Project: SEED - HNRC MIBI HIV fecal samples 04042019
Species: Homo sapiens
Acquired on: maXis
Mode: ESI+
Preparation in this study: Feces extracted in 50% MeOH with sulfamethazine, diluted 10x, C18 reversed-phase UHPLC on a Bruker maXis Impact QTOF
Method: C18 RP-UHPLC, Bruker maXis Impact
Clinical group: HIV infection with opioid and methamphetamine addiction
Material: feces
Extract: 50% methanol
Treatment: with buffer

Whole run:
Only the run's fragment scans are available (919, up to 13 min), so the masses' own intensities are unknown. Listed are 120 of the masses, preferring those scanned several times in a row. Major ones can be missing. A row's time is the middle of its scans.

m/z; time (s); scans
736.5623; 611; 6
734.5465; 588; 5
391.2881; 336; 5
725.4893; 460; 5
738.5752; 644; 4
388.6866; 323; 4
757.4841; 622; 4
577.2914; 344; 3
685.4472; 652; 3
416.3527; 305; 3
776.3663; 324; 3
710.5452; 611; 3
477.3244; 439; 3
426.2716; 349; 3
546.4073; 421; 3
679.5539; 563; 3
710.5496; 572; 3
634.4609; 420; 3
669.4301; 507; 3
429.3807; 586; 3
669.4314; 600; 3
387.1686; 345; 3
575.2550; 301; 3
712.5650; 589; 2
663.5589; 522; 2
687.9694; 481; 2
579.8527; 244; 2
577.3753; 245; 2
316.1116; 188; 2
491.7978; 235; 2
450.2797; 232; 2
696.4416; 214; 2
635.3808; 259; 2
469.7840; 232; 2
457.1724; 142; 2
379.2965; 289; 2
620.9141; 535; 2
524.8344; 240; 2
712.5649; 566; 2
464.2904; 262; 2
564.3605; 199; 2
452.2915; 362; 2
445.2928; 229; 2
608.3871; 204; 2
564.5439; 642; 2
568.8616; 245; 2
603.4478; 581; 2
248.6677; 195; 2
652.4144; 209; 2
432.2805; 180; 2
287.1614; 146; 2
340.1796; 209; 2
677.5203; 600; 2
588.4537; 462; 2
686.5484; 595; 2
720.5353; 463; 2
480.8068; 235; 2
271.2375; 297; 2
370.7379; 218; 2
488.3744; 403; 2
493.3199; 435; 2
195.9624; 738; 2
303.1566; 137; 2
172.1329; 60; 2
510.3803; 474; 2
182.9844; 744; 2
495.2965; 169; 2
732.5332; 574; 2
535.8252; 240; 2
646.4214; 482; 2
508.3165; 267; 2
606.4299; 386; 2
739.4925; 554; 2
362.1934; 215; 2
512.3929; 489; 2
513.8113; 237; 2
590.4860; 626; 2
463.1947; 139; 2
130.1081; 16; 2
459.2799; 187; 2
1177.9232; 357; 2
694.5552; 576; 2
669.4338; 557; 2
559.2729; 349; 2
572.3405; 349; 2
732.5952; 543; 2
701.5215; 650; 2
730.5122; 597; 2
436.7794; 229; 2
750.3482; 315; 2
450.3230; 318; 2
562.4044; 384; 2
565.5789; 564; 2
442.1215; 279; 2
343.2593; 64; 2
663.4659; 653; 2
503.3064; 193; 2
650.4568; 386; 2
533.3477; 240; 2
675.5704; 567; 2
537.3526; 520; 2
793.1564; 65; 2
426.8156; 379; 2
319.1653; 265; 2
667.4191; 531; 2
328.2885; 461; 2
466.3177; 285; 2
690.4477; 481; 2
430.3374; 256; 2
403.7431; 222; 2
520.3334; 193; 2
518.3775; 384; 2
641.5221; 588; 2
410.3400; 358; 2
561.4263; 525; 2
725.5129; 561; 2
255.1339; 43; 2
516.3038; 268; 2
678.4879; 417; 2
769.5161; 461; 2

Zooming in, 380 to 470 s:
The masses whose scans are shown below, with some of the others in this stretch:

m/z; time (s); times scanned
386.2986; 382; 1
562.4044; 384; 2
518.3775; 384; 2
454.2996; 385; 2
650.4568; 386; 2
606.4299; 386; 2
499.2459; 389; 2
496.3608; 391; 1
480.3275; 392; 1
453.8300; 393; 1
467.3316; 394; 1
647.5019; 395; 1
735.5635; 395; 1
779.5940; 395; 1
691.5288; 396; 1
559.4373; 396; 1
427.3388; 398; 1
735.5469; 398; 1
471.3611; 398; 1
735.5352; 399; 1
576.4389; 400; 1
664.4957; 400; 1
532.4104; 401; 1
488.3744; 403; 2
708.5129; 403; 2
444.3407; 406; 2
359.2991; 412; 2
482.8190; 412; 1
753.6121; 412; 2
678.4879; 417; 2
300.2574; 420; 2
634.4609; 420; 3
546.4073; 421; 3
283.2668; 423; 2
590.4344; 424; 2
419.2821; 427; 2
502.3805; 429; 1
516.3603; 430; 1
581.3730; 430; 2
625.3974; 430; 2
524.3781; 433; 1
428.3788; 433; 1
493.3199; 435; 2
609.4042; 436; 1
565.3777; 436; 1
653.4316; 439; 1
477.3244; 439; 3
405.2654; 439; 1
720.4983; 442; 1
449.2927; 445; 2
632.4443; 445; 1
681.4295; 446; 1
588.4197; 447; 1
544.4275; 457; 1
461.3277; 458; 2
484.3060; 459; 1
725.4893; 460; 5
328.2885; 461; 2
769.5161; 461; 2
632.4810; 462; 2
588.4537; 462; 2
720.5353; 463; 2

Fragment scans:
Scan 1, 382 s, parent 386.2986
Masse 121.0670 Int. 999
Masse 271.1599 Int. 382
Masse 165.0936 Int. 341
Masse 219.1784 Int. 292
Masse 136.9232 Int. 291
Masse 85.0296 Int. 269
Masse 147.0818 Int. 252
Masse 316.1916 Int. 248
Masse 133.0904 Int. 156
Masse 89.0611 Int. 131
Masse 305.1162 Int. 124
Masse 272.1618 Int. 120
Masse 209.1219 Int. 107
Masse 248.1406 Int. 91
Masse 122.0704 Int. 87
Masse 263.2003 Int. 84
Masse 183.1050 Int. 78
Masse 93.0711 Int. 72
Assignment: Low-mass fragments fit 93.0711 C7H9+, 85.0296 C4H5O2+.

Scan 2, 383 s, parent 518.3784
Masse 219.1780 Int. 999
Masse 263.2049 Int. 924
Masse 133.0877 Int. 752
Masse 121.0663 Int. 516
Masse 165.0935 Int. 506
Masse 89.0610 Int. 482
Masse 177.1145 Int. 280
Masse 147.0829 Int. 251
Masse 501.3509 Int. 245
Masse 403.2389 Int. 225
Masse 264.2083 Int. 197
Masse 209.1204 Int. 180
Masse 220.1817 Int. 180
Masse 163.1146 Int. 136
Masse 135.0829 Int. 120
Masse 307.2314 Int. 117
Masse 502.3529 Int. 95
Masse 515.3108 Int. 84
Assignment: Precursor loses NH3 to 501.3509. Low-mass fragments fit 89.0610 C4H9O2+. Often a marker: 89.0610 (polyethylene glycol unit); isomers are possible.

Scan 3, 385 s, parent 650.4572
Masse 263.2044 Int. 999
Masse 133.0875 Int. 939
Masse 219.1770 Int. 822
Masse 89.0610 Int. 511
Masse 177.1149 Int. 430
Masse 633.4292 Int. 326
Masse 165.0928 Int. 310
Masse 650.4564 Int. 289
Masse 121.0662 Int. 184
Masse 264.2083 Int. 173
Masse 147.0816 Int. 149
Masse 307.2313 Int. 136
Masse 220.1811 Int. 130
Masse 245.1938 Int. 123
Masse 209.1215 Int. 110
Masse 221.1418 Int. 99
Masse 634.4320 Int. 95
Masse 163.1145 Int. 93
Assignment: Precursor loses NH3 to 633.4292. Low-mass fragments fit 89.0610 C4H9O2+. Often a marker: 89.0610 (polyethylene glycol unit); isomers are possible.

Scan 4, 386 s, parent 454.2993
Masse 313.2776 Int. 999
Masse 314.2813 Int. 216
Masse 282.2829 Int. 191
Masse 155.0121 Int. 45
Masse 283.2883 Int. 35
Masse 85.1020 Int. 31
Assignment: Ion formula C21H45NO7P+; adduct and structure open. Much of the strong signal is not assigned to this ion.

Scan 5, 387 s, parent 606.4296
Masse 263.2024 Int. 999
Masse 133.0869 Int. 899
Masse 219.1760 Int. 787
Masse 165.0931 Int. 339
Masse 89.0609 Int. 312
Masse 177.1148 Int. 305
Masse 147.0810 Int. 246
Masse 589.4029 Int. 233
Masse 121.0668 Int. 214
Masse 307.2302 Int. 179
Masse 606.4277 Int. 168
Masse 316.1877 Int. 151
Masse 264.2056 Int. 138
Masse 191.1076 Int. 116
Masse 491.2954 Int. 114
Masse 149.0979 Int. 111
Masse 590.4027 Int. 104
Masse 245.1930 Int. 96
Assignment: Precursor loses NH3 to 589.4029. Low-mass fragments fit 89.0609 C4H9O2+. Often a marker: 89.0609 (polyethylene glycol unit); isomers are possible.

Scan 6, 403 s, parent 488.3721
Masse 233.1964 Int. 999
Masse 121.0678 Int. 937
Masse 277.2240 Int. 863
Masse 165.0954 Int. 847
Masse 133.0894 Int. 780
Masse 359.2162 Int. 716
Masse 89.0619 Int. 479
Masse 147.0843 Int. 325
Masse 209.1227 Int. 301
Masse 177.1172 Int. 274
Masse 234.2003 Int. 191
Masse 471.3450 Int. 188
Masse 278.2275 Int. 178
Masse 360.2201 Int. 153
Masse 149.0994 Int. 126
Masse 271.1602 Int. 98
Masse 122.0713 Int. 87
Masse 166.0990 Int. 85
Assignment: Best ion formula, uncertain: C30H50NO4+. Another ion of the same compound would help confirm this. Much of the strong signal is not assigned to this ion.

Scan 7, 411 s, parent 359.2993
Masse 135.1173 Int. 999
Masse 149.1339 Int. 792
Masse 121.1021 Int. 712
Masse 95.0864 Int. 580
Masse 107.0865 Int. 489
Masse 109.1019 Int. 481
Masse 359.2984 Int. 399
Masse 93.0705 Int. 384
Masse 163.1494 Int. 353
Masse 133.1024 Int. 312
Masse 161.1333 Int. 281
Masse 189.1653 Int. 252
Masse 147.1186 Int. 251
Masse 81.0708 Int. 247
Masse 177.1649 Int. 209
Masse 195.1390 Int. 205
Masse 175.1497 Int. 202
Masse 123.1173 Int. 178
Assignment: Tentatively Lithocholic acid, CC(CCC(=O)O)C1CCC2C3CCC4CC(O)CCC4(C)C3CCC12C (C24H40O3, [M+H-H2O]+).
Possible structures for C24H40O3 [M+H-H2O]+ (probability): 0.60 Lithocholic acid, CC(CCC(=O)O)C1CCC2C3CCC4CC(O)CCC4(C)C3CCC12C; 0.04 CC(CCC(=O)O)C1CCC2C3CCC4CCCC(O)C4(C)C3CCC12C; 0.03 7alpha-Hydroxy-5beta-cholan-24-oic Acid, CC(CCC(=O)O)C1CCC2C3C(O)CC4CCCCC4(C)C3CCC12C; 0.33 something else
Assigned peaks: m/z 81.0708 C6H9+; m/z 93.0705 C7H9+; m/z 95.0864 C7H11+; m/z 107.0865 C8H11+; m/z 109.1019 C8H13+; m/z 121.1021 C9H13+; m/z 123.1173 C9H15+; m/z 135.1173 C10H15+; m/z 161.1333 C12H17+ (C12H22O2 lost); m/z 177.1649 C13H21+ (C11H18O2 lost); m/z 195.1390 C12H19O2+ (C12H20 lost)

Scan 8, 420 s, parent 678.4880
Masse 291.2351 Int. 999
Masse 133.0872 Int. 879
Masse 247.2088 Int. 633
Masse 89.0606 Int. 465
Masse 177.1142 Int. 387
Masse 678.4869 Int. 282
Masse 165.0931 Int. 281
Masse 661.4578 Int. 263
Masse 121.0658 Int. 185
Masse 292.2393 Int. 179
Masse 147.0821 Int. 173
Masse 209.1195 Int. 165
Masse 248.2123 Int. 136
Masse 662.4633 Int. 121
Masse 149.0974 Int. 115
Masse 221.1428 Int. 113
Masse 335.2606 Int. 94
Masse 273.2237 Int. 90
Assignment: Precursor loses NH3 to 661.4578. Low-mass fragments fit 89.0606 C4H9O2+. Often a marker: 89.0606 (polyethylene glycol unit); isomers are possible.

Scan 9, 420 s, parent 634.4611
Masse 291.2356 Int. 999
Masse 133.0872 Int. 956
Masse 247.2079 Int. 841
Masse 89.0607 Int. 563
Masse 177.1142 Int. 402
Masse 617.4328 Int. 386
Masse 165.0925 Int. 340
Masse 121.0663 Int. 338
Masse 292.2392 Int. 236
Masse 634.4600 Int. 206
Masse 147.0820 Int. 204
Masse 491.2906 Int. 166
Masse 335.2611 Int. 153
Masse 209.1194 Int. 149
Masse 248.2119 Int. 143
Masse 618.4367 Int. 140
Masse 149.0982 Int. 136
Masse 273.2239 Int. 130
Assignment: Precursor loses NH3 to 617.4328. Low-mass fragments fit 89.0607 C4H9O2+. Often a marker: 89.0607 (polyethylene glycol unit); isomers are possible.

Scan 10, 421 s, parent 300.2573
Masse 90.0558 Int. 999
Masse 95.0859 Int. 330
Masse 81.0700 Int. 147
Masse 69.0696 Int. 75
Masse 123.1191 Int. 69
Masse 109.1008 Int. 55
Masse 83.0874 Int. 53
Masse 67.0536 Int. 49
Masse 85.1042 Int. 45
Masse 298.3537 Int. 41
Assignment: Low-mass fragments fit 95.0859 C7H11+, 90.0558 C3H8NO2+, 81.0700 C6H9+, 69.0696 C5H9+.

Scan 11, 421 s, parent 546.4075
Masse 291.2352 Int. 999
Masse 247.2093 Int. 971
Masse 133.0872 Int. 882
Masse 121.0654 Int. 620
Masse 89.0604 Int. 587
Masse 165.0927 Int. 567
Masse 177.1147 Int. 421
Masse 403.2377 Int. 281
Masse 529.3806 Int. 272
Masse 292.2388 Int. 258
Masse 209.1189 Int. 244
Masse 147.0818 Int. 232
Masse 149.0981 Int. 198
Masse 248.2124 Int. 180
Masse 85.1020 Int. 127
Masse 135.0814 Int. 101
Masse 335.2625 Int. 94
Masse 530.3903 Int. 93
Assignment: Precursor loses NH3 to 529.3806. Low-mass fragments fit 89.0604 C4H9O2+, 85.1020 C6H13+. Often a marker: 89.0604 (polyethylene glycol unit); isomers are possible.

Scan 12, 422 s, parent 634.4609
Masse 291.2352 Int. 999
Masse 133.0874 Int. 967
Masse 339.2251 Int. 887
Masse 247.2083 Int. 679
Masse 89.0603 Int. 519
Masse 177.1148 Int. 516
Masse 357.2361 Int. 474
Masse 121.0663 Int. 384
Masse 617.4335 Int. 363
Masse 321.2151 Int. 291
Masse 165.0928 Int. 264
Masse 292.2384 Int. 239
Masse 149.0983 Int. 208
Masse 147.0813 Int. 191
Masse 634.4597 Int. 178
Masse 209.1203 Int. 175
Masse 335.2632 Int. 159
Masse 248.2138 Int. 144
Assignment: Ion formula C33H64NO10+; adduct and structure open.

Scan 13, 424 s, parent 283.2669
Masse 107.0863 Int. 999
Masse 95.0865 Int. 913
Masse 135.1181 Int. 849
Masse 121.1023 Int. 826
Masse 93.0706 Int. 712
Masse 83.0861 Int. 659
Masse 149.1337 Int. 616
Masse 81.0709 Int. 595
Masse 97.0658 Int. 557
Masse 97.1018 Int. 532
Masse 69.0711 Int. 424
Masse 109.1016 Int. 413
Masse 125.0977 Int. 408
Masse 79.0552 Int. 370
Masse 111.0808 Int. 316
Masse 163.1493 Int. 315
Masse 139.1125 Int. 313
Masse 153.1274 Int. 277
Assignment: Low-mass fragments fit 83.0861 C6H11+, 81.0709 C6H9+, 79.0552 C6H7+, 69.0711 C5H9+.

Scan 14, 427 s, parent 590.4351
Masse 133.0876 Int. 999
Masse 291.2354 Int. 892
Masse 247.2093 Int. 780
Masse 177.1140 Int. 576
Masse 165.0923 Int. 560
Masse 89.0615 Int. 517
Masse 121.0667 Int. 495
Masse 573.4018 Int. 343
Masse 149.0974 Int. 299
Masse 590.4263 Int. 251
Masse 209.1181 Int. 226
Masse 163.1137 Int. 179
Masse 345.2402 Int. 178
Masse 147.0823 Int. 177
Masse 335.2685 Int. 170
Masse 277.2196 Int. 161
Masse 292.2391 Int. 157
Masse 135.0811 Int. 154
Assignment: Low-mass fragments fit 135.0811 C9H11O+.

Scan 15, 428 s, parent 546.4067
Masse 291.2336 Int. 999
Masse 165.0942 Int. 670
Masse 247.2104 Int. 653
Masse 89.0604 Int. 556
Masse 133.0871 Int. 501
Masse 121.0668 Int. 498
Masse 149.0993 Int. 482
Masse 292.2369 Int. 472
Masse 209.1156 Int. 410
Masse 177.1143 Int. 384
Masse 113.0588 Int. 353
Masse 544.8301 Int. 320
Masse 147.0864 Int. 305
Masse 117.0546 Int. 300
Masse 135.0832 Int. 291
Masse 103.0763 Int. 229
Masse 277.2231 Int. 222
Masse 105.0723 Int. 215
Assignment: Best ion formula, uncertain: C29H56NO8+. A better scan would help confirm this.
Assigned peaks: m/z 103.0763 C5H11O2+; m/z 113.0588 C6H9O2+; m/z 117.0546 C5H9O3+; m/z 209.1156 C12H17O3+; m/z 291.2336 C19H31O2+

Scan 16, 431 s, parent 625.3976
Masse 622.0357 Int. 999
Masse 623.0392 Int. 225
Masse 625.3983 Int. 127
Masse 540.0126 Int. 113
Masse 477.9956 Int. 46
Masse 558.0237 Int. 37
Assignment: Ion formula C32H58NaO10+; adduct and structure open. Another ion of the same compound would help confirm this. Much of the strong signal is not assigned to this ion.

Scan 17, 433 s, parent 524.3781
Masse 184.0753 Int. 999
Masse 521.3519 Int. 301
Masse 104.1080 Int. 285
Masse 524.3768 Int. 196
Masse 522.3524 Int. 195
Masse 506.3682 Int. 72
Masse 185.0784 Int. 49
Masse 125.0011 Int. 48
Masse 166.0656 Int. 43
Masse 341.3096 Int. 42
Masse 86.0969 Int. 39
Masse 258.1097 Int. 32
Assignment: Ion formula C26H55NO7P+; adduct and structure open.
Assigned peaks: m/z 104.1080 C5H14NO+; m/z 166.0656 C12H8N+; m/z 184.0753 C12H10NO+

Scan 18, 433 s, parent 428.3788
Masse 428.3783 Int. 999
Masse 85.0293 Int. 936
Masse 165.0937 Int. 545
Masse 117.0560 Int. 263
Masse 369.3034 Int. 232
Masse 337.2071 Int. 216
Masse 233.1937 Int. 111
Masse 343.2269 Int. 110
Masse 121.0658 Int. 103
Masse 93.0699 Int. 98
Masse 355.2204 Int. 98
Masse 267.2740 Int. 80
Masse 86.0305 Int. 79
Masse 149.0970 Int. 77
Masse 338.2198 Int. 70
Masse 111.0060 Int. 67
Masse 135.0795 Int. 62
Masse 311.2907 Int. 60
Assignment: Precursor loses C3H9N to 369.3034. Low-mass fragments fit 93.0699 C7H9+, 85.0293 C4H5O2+.

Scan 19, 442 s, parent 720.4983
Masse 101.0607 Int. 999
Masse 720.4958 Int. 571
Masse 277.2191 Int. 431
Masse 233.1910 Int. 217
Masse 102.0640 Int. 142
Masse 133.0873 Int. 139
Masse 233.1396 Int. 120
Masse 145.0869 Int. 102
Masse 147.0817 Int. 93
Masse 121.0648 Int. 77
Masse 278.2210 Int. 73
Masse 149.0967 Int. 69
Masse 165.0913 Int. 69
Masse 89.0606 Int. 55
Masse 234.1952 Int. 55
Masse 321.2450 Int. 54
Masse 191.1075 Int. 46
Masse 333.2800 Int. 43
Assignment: Low-mass fragments fit 101.0607 C5H9O2+, 89.0606 C4H9O2+.

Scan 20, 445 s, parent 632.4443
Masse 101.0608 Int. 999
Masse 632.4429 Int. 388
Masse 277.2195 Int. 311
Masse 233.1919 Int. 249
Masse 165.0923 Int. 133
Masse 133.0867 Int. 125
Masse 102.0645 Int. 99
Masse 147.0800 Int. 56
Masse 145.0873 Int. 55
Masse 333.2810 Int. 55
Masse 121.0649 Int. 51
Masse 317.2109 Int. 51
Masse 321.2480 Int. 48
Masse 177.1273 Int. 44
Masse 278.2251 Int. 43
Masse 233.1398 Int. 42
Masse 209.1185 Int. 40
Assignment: Ion C33H62NO10+, likely [M+NH4]+ of C33H58O10; structure open. A better scan would help confirm this.
Assigned peaks: m/z 101.0608 C5H9O2+; m/z 121.0649 C8H9O+; m/z 133.0867 C6H13O3+; m/z 147.0800 C10H11O+; m/z 177.1273 C12H17O+; m/z 317.2109 C20H29O3+; m/z 333.2810 C22H37O2+; m/z 632.4429 C33H62NO10+ (precursor)

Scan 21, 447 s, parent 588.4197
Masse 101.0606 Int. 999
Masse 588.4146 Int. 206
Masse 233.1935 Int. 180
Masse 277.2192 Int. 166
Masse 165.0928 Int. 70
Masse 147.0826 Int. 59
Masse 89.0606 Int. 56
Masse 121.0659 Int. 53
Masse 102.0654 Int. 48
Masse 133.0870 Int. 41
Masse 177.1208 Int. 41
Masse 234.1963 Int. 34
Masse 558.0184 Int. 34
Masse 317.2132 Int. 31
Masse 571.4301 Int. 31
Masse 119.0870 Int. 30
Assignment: Low-mass fragments fit 101.0606 C5H9O2+, 89.0606 C4H9O2+.

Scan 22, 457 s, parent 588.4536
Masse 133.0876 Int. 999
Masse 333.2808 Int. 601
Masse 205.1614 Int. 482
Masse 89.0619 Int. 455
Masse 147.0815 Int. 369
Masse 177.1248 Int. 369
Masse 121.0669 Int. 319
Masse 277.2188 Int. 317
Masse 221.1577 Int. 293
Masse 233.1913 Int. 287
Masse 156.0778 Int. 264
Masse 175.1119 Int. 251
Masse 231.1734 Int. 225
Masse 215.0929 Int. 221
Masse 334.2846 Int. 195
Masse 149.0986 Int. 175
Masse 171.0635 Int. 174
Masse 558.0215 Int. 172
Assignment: Best ion formula, uncertain: C32H62NO8+. A better scan would help confirm this.

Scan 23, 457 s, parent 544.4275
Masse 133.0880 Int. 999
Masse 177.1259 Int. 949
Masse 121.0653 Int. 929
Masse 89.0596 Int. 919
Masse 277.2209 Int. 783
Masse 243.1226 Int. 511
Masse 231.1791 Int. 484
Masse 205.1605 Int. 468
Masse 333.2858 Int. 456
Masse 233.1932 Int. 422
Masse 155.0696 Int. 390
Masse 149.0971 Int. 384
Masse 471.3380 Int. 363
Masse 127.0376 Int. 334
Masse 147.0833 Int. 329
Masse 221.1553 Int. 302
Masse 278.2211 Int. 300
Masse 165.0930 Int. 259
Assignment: Ion formula C30H58NO7+; adduct and structure open.
Assigned peaks: m/z 121.0653 C8H9O+; m/z 127.0376 C6H7O3+; m/z 149.0971 C10H13O+; m/z 155.0696 C8H11O3+; m/z 177.1259 C12H17O+; m/z 243.1226 C12H19O5+

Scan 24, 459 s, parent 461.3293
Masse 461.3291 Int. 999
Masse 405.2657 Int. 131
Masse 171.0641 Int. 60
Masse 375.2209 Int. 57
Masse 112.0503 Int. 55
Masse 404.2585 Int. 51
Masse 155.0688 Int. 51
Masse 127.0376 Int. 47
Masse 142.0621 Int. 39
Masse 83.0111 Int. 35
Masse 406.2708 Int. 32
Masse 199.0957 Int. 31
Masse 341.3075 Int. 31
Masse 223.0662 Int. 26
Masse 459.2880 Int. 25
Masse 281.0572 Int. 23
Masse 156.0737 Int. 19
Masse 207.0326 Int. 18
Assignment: Precursor loses C4H8 to 405.2657. Ranked ion formulas (unconfirmed): C25H49O5S+ 0.18.

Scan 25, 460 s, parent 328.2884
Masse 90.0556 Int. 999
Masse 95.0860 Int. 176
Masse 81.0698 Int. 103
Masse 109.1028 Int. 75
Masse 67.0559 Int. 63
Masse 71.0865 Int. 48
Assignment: Ion formula C19H38NO3+; adduct and structure open. A better scan would help confirm this.
Possible structures for C19H37NO3 [M+H]+ (probability): 0.08 2-[hexadecanoyl(methyl)amino]acetic acid, CCCCCCCCCCCCCCCC(=O)N(C)CC(=O)O; 0.06 Ala-C16:0, CCCCCCCCCCCCCCCC(=O)NC(C)C(=O)O; 0.86 something else
Assigned peaks: m/z 71.0865 C5H11+; m/z 81.0698 C6H9+; m/z 90.0556 C3H8NO2+; m/z 95.0860 C7H11+

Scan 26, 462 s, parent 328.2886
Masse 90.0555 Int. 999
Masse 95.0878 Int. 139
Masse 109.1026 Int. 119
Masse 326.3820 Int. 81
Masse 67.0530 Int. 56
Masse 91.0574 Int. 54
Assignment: Ion formula C19H38NO3+; adduct and structure open.
Possible structures for C19H37NO3 [M+H]+ (probability): 0.10 2-[hexadecanoyl(methyl)amino]acetic acid, CCCCCCCCCCCCCCCC(=O)N(C)CC(=O)O; 0.07 Ala-C16:0, CCCCCCCCCCCCCCCC(=O)NC(C)C(=O)O; 0.83 something else
Assigned peaks: m/z 67.0530 C5H7+; m/z 90.0555 C3H8NO2+

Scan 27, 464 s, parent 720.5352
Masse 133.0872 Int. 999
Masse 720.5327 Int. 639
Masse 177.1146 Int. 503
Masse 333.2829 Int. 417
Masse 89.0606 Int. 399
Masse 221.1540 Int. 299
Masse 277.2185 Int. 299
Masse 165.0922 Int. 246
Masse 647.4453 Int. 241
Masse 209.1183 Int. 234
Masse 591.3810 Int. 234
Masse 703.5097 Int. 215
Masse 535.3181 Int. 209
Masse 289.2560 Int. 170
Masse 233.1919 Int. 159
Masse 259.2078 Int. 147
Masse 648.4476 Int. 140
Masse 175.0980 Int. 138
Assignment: Precursor loses NH3 to 703.5097. Low-mass fragments fit 89.0606 C4H9O2+. Often a marker: 89.0606 (polyethylene glycol unit); isomers are possible.

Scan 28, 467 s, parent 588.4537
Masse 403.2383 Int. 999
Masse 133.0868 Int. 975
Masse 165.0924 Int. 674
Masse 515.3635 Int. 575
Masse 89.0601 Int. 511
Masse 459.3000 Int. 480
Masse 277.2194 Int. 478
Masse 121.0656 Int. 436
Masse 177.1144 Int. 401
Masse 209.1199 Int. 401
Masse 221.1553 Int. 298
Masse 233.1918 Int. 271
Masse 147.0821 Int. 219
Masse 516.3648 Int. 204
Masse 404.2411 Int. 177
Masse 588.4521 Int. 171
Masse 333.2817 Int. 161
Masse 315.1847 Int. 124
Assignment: Ion formula C32H62NO8+; adduct and structure open.

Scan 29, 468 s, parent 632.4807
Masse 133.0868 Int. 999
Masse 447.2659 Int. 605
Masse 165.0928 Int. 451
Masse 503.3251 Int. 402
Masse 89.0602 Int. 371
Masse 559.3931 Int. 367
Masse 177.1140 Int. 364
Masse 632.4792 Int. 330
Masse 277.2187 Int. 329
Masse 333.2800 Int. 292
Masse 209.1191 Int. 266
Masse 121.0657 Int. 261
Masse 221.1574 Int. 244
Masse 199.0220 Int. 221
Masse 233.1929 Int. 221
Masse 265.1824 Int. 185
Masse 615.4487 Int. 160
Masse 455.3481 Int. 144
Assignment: Ion formula C34H66NO9+; adduct and structure open. Class: Benzene and substituted derivatives.
Assigned peaks: m/z 121.0657 C8H9O+; m/z 199.0220 C8H7O6+; m/z 333.2800 C22H37O2+; m/z 615.4487 C34H63O9+ (NH3 lost); m/z 632.4792 C34H66NO9+ (precursor)

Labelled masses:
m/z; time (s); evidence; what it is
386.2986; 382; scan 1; unknown
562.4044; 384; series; probably a PEG-type polymer or detergent, in a series with steps of C2H4O
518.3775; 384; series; probably a PEG-type polymer or detergent, in a series with steps of C2H4O
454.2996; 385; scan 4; probably C21H45NO7P+ (the spectrum may be mixed)
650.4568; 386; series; probably a PEG-type polymer or detergent, in a series with steps of C2H4O
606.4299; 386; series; probably a PEG-type polymer or detergent, in a series with steps of C2H4O
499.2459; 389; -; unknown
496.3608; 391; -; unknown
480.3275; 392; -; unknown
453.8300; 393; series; probably a PEG-type polymer or detergent, in a series with steps of C2H4O
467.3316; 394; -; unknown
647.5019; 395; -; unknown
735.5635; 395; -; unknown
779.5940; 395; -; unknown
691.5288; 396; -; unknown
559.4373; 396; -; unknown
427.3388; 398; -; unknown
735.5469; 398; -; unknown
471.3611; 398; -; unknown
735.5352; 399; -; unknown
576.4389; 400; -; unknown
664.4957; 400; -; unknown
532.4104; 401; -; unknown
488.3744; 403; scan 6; tentatively C30H50NO4+ (the spectrum may be mixed)
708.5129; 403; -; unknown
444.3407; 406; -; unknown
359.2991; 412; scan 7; tentatively Lithocholic acid, C24H40O3 [M+H-H2O]+
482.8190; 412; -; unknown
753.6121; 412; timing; probably [2M+H]+ of the molecule that gives 359.2991 (tentatively Lithocholic acid)
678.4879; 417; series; probably a PEG-type polymer or detergent, in a series with steps of C2H4O
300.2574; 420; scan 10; unknown
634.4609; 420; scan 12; probably C33H64NO10+, in a PEG-type series, so probably a contaminant
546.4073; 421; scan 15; tentatively C29H56NO8+, in a PEG-type series, so probably a contaminant
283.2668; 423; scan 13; unknown
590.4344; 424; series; probably a PEG-type polymer or detergent, in a series with steps of C2H4O
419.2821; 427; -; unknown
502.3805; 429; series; probably a PEG-type polymer or detergent, in a series with steps of C2H4O
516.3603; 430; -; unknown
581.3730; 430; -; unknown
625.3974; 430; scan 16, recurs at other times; probably C32H58NaO10+ (the spectrum may be mixed) (perhaps background, or a peak's tail)
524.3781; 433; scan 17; C26H55NO7P+
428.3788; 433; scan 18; unknown
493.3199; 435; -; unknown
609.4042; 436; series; probably a PEG-type polymer or detergent, in a series with steps of C2H4O
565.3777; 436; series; probably a PEG-type polymer or detergent, in a series with steps of C2H4O
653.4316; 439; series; probably a PEG-type polymer or detergent, in a series with steps of C2H4O
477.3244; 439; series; probably a PEG-type polymer or detergent, in a series with steps of C2H4O
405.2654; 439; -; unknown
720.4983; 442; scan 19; unknown
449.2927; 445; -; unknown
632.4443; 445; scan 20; probably C33H58O10 [M+NH4]+
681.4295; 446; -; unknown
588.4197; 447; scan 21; unknown
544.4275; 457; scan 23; C30H58NO7+, in a PEG-type series, so probably a contaminant
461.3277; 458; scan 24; unknown
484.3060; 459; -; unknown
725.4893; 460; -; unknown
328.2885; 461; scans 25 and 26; probably C19H38NO3+
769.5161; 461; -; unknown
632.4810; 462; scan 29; C34H66NO9+, in a PEG-type series, so probably a contaminant
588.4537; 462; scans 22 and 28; tentatively C32H62NO8+, in a PEG-type series, so probably a contaminant
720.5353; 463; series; probably a PEG-type polymer or detergent, in a series with steps of C2H4O

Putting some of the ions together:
- At 412 s, 2 masses probably come from one molecule, tentatively Lithocholic acid (C24H40O3): 359.2991 [M+H-H2O]+ and 753.6121 [2M+H]+.